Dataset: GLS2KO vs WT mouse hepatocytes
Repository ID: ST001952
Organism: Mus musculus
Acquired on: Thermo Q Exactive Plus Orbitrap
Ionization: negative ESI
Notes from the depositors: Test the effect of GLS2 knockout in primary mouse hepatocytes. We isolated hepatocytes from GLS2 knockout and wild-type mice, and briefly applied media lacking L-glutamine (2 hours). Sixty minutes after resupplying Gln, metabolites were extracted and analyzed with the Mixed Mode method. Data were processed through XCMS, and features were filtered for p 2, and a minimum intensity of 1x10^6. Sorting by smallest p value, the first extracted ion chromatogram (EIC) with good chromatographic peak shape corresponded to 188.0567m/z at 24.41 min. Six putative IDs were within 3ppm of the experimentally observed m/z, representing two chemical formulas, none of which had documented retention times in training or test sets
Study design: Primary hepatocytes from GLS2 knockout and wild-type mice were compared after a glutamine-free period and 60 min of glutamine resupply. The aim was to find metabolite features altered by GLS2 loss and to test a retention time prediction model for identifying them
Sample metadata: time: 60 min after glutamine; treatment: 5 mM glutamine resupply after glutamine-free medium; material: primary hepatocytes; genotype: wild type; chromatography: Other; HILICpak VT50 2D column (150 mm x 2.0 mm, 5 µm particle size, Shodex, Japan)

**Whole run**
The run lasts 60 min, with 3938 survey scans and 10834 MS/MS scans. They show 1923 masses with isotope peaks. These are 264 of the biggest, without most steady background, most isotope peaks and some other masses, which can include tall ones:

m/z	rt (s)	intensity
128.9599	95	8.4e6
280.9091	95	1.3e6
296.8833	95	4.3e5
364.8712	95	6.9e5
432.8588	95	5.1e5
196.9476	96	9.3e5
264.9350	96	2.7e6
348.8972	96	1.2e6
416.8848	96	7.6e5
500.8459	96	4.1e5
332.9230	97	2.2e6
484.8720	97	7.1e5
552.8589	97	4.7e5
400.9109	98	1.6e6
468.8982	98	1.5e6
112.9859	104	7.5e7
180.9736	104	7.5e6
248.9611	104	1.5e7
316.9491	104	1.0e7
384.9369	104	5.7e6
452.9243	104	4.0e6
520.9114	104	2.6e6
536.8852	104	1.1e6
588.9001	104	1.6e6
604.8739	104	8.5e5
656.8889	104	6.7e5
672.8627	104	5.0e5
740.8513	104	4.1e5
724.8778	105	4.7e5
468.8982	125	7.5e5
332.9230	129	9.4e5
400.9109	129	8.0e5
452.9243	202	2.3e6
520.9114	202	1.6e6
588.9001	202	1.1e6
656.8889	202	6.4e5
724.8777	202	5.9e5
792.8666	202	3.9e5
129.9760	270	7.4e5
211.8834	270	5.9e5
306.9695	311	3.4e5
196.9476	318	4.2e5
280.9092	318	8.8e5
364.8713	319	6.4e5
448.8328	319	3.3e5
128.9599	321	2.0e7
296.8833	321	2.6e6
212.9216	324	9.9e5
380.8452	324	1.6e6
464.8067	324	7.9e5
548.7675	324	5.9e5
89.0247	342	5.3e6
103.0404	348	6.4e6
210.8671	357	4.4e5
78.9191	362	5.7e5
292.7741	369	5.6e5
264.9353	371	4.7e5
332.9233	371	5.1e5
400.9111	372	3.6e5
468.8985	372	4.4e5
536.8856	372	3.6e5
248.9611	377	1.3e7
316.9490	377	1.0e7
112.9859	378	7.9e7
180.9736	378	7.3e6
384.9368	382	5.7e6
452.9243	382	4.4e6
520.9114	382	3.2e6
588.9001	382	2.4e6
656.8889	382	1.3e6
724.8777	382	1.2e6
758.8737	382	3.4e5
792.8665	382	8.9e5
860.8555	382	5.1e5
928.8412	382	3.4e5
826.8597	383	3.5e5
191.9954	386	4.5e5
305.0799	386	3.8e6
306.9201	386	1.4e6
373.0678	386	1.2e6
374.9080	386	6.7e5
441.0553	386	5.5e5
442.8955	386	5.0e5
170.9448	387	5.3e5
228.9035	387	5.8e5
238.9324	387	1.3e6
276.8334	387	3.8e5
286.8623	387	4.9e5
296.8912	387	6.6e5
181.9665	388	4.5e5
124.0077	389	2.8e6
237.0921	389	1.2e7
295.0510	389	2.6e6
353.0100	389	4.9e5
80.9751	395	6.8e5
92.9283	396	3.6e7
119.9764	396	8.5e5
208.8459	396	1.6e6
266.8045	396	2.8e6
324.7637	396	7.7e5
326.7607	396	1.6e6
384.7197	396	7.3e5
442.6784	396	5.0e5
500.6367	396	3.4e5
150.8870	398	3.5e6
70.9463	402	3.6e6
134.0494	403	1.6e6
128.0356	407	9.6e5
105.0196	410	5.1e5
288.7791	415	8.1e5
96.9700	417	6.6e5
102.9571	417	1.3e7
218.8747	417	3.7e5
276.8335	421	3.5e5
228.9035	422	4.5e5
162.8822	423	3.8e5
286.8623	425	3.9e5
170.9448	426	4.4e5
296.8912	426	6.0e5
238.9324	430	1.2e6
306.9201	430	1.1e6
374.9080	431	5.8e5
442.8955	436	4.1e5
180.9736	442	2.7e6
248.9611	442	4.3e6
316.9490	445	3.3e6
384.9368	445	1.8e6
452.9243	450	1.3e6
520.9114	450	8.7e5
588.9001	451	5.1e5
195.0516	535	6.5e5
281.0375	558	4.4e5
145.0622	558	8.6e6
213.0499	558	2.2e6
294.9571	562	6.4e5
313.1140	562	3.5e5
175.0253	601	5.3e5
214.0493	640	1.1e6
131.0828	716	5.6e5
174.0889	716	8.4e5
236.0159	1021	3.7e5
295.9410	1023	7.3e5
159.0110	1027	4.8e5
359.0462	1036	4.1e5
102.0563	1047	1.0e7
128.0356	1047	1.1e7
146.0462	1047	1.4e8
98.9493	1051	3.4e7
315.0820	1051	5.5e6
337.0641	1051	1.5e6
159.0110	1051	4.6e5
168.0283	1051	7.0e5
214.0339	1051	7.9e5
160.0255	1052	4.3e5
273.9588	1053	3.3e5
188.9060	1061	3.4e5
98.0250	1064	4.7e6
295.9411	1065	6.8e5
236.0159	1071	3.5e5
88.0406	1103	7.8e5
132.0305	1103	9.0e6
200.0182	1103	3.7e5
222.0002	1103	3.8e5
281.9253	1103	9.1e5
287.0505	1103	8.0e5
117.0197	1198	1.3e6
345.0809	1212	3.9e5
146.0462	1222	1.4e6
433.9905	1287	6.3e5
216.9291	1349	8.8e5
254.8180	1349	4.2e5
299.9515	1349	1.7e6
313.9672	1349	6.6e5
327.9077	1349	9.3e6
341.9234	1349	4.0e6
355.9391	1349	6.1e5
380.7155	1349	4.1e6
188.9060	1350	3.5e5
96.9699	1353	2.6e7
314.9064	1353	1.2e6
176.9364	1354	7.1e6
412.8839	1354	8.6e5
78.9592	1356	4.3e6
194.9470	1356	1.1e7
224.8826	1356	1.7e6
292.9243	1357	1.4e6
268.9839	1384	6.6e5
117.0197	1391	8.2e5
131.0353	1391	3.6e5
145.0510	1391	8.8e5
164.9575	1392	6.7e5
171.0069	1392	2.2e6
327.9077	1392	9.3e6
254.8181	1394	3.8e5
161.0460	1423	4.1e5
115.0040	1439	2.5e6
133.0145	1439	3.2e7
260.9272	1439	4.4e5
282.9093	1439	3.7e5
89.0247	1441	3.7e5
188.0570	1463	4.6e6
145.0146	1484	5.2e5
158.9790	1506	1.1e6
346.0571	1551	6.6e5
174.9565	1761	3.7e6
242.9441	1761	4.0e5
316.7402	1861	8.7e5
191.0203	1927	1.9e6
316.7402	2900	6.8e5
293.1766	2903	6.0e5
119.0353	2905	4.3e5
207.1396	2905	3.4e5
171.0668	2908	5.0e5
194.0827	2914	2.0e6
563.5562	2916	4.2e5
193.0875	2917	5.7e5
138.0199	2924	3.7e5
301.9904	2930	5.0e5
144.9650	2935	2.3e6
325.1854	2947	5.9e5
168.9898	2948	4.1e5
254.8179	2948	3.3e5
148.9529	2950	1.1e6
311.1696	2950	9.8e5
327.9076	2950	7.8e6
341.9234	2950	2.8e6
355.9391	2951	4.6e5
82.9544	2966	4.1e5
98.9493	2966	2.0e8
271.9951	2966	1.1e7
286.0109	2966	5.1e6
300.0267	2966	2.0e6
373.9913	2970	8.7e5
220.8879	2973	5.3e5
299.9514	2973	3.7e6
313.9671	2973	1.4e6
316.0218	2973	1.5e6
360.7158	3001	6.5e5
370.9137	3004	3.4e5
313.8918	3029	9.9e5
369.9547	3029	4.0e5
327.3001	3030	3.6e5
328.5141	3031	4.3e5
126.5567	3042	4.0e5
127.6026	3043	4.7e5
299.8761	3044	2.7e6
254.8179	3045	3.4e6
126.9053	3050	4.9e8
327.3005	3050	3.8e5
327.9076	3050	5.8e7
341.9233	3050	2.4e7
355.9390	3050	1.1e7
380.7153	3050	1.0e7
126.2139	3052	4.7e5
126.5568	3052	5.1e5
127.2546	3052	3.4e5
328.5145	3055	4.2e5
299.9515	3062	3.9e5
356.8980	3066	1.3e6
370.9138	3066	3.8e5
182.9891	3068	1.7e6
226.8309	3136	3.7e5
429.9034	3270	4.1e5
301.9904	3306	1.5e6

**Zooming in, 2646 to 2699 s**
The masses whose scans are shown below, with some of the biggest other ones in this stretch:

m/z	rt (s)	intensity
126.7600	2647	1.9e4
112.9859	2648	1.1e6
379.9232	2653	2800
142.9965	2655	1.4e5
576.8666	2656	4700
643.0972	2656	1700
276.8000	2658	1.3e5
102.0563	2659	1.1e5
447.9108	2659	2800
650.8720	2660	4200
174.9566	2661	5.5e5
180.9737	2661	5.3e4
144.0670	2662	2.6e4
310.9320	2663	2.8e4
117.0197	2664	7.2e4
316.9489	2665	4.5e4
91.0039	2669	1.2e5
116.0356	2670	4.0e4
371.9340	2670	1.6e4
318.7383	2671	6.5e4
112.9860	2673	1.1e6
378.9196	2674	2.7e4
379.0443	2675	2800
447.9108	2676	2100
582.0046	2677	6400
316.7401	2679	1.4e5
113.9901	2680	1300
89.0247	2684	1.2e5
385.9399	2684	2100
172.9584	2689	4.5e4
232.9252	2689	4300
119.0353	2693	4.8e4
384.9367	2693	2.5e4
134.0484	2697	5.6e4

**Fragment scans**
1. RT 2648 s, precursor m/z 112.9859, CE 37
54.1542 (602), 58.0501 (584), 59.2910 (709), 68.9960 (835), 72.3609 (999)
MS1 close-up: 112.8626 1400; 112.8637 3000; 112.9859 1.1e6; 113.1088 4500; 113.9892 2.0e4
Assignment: Composition C2F3O2-; not identified further. This scan alone may not settle the call. Much of the strong signal is not assigned to this ion.

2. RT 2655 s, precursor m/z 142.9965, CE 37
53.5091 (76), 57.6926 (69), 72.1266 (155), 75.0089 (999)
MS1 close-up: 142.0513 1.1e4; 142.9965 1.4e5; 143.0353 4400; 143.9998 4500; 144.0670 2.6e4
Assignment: Best ion formula, uncertain: C3H4NaO5-. Another ion of the same compound would help confirm this. Confidence 0.54.
Peak assignments: 75.0089: C2H3O3- (CHNaO2 lost)

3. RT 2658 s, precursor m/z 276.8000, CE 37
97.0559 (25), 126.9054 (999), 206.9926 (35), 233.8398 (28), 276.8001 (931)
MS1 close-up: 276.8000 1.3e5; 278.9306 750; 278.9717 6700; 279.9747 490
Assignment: Reads as inorganic or metal-containing ion. Confidence 0.65.

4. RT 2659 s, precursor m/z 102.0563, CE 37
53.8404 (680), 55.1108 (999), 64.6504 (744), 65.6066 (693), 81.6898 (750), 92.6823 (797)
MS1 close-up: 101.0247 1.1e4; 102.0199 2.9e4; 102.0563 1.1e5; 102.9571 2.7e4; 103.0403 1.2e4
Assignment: Composition C4H8NO2-; not identified further. Possibly formed in the source. Much of the strong signal is not assigned to this ion.

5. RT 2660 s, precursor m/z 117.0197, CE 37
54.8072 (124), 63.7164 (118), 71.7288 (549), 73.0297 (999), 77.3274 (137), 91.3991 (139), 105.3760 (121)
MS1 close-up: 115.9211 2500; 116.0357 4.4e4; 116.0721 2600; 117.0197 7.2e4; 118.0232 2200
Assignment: Composition C4H5O4-; not identified further. This scan alone may not settle the call. Much of the strong signal is not assigned to this ion.

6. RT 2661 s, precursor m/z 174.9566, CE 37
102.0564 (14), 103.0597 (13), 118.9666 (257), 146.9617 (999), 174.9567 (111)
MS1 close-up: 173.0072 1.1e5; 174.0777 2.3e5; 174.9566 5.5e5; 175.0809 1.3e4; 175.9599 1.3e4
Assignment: Reads as inorganic or metal-containing ion. Confidence 0.80.

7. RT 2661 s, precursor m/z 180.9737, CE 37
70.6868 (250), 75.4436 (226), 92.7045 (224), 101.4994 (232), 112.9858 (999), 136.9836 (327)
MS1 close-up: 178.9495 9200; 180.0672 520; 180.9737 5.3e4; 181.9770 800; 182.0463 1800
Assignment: Likely formula C2HF3O2 ([M-H+HCOONa]-, ion C3HF3NaO4-). Another ion of the same compound would help confirm this. Confidence 0.84.
Peak assignments: 136.9836: C2HF3NaO2- (CO2 lost) | 112.9858: C2F3O2- (CHNaO2 lost)

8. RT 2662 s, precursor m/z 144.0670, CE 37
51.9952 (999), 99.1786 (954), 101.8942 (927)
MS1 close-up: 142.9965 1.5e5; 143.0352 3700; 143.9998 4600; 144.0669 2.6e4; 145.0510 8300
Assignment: Composition C6H10NO3-; not identified further. This scan alone may not settle the call. Much of the strong signal is not assigned to this ion.

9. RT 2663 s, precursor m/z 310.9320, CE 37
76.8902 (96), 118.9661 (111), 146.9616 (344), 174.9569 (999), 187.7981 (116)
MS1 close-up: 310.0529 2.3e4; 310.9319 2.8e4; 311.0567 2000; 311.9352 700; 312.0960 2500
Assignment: Reads as inorganic or metal-containing ion. Confidence 0.65.

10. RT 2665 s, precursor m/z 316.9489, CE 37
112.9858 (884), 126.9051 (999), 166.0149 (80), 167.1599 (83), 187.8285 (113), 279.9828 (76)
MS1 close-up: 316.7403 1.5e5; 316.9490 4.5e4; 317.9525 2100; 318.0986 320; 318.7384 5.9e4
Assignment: Reads as inorganic or metal-containing ion. Confidence 0.65. The spectrum may be mixed.

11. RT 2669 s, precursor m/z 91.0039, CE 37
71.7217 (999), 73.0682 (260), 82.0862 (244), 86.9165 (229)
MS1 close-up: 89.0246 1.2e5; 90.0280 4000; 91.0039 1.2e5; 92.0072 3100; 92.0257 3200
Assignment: Best ion formula, uncertain: C2H3O4-. Much of the strong signal is not assigned to this ion.

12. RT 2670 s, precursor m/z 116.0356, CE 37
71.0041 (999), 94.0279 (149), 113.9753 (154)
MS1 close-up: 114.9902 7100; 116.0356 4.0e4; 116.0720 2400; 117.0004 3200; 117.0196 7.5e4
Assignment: Likely formula C4H7NO3 ([M-H]-, ion C4H6NO3-). Much of the strong signal is not assigned to this ion.

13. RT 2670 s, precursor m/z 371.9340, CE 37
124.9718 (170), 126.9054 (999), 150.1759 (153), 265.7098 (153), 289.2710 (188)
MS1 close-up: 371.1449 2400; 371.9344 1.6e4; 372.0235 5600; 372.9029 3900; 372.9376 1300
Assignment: Reads as inorganic or metal-containing ion. Confidence 0.65.

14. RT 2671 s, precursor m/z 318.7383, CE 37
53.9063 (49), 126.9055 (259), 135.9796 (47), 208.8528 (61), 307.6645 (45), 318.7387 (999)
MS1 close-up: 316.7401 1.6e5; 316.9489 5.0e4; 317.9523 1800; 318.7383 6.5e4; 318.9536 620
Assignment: Reads as inorganic or metal-containing ion. Confidence 0.65.

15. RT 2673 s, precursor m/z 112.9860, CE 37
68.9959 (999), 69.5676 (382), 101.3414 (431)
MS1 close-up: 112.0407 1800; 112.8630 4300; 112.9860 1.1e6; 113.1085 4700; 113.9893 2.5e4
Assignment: Likely formula C2HF3O2 ([M-H]-, ion C2F3O2-). This scan alone may not settle the call. Confidence 0.91.
Peak assignments: 68.9959: CF3- (CO2 lost)
Candidates for C2HF3O2 [M-H]-, with the chance of each: Trifluoroacetic acid, O=C(O)C(F)(F)F (0.37) | 2,2-difluoro-2-hydroxyacetyl fluoride, O=C(F)C(O)(F)F (0.19) | fluoro 2,2-difluoroacetate, O=C(OF)C(F)F (0.05) | something else (0.39)

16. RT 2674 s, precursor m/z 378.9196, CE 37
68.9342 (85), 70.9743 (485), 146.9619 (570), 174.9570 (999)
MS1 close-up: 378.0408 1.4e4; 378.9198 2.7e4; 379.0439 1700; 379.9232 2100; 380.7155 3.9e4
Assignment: Reads as inorganic or metal-containing ion. Confidence 0.65.

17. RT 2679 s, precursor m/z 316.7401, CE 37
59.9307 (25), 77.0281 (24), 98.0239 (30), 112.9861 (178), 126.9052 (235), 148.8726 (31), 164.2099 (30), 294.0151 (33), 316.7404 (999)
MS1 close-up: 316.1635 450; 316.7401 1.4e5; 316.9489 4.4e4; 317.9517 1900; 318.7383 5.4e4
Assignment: Reads as inorganic or metal-containing ion. Confidence 0.65.

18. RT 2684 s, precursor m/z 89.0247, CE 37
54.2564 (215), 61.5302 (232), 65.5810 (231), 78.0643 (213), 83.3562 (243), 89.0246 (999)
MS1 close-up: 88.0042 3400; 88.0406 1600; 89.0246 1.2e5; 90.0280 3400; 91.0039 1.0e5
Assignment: Composition C3H5O3-; not identified further. This scan alone may not settle the call. Much of the strong signal is not assigned to this ion.

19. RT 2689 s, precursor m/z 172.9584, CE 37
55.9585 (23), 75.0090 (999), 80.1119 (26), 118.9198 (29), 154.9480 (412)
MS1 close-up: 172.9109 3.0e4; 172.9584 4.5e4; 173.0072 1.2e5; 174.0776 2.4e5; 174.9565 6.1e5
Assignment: Precursor loses H2O to 154.9480. The spectrum may be mixed.

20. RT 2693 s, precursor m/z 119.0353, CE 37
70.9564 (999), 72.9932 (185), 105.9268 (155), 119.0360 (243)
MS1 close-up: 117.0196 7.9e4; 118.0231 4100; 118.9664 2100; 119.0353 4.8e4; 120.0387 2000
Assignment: Composition C4H7O4-; not identified further. Much of the strong signal is not assigned to this ion.

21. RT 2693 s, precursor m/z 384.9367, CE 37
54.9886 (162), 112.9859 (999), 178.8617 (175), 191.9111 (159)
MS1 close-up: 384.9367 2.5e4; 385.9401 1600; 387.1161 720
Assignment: Reads as inorganic or metal-containing ion. Confidence 0.65.

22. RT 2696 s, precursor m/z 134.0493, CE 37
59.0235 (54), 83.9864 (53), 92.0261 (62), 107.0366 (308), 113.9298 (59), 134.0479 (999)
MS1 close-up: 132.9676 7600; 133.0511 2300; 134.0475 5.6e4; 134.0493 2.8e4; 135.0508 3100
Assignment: Unknown.

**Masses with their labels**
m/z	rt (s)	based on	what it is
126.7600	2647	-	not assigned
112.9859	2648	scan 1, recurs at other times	probably C2F3O2- (the spectrum may be mixed) (perhaps background, or a peak's tail)
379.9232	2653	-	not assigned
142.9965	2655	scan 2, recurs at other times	tentatively C3H4NaO5- (perhaps background, or a peak's tail)
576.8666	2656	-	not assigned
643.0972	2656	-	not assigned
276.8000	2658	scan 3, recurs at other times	probably an inorganic or metal-containing ion (perhaps background, or a peak's tail)
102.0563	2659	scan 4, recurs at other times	probably C4H8NO2- (the spectrum may be mixed) (perhaps background, or a peak's tail)
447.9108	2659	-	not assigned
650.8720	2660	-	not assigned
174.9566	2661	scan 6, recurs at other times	probably an inorganic or metal-containing ion (perhaps background, or a peak's tail)
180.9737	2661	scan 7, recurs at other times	probably C2HF3O2 [M-H+HCOONa]- (perhaps background, or a peak's tail)
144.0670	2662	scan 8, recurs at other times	probably C6H10NO3- (the spectrum may be mixed) (perhaps background, or a peak's tail)
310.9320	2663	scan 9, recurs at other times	probably an inorganic or metal-containing ion (perhaps background, or a peak's tail)
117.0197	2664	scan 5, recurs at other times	probably C4H5O4- (the spectrum may be mixed) (perhaps background, or a peak's tail)
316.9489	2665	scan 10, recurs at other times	probably an inorganic or metal-containing ion (perhaps background, or a peak's tail)
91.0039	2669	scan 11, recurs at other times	tentatively C2H3O4- (the spectrum may be mixed) (perhaps background, or a peak's tail)
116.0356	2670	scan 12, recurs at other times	probably C4H7NO3 [M-H]- (the spectrum may be mixed) (perhaps background, or a peak's tail)
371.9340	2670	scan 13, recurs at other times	probably an inorganic or metal-containing ion (perhaps background, or a peak's tail)
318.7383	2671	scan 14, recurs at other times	probably an inorganic or metal-containing ion (perhaps background, or a peak's tail)
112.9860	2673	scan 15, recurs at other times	probably C2HF3O2 [M-H]- (perhaps background, or a peak's tail)
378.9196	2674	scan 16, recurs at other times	probably an inorganic or metal-containing ion (perhaps background, or a peak's tail)
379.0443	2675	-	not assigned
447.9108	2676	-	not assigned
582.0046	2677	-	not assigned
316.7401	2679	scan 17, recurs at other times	probably an inorganic or metal-containing ion (perhaps background, or a peak's tail)
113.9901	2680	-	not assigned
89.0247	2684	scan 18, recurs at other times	probably C3H5O3- (the spectrum may be mixed) (perhaps background, or a peak's tail)
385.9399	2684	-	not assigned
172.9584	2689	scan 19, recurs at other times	not assigned (perhaps background, or a peak's tail)
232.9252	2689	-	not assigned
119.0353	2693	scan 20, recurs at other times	probably C4H7O4- (the spectrum may be mixed) (perhaps background, or a peak's tail)
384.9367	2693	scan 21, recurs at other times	probably an inorganic or metal-containing ion (perhaps background, or a peak's tail)
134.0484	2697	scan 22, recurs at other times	not assigned (perhaps background, or a peak's tail)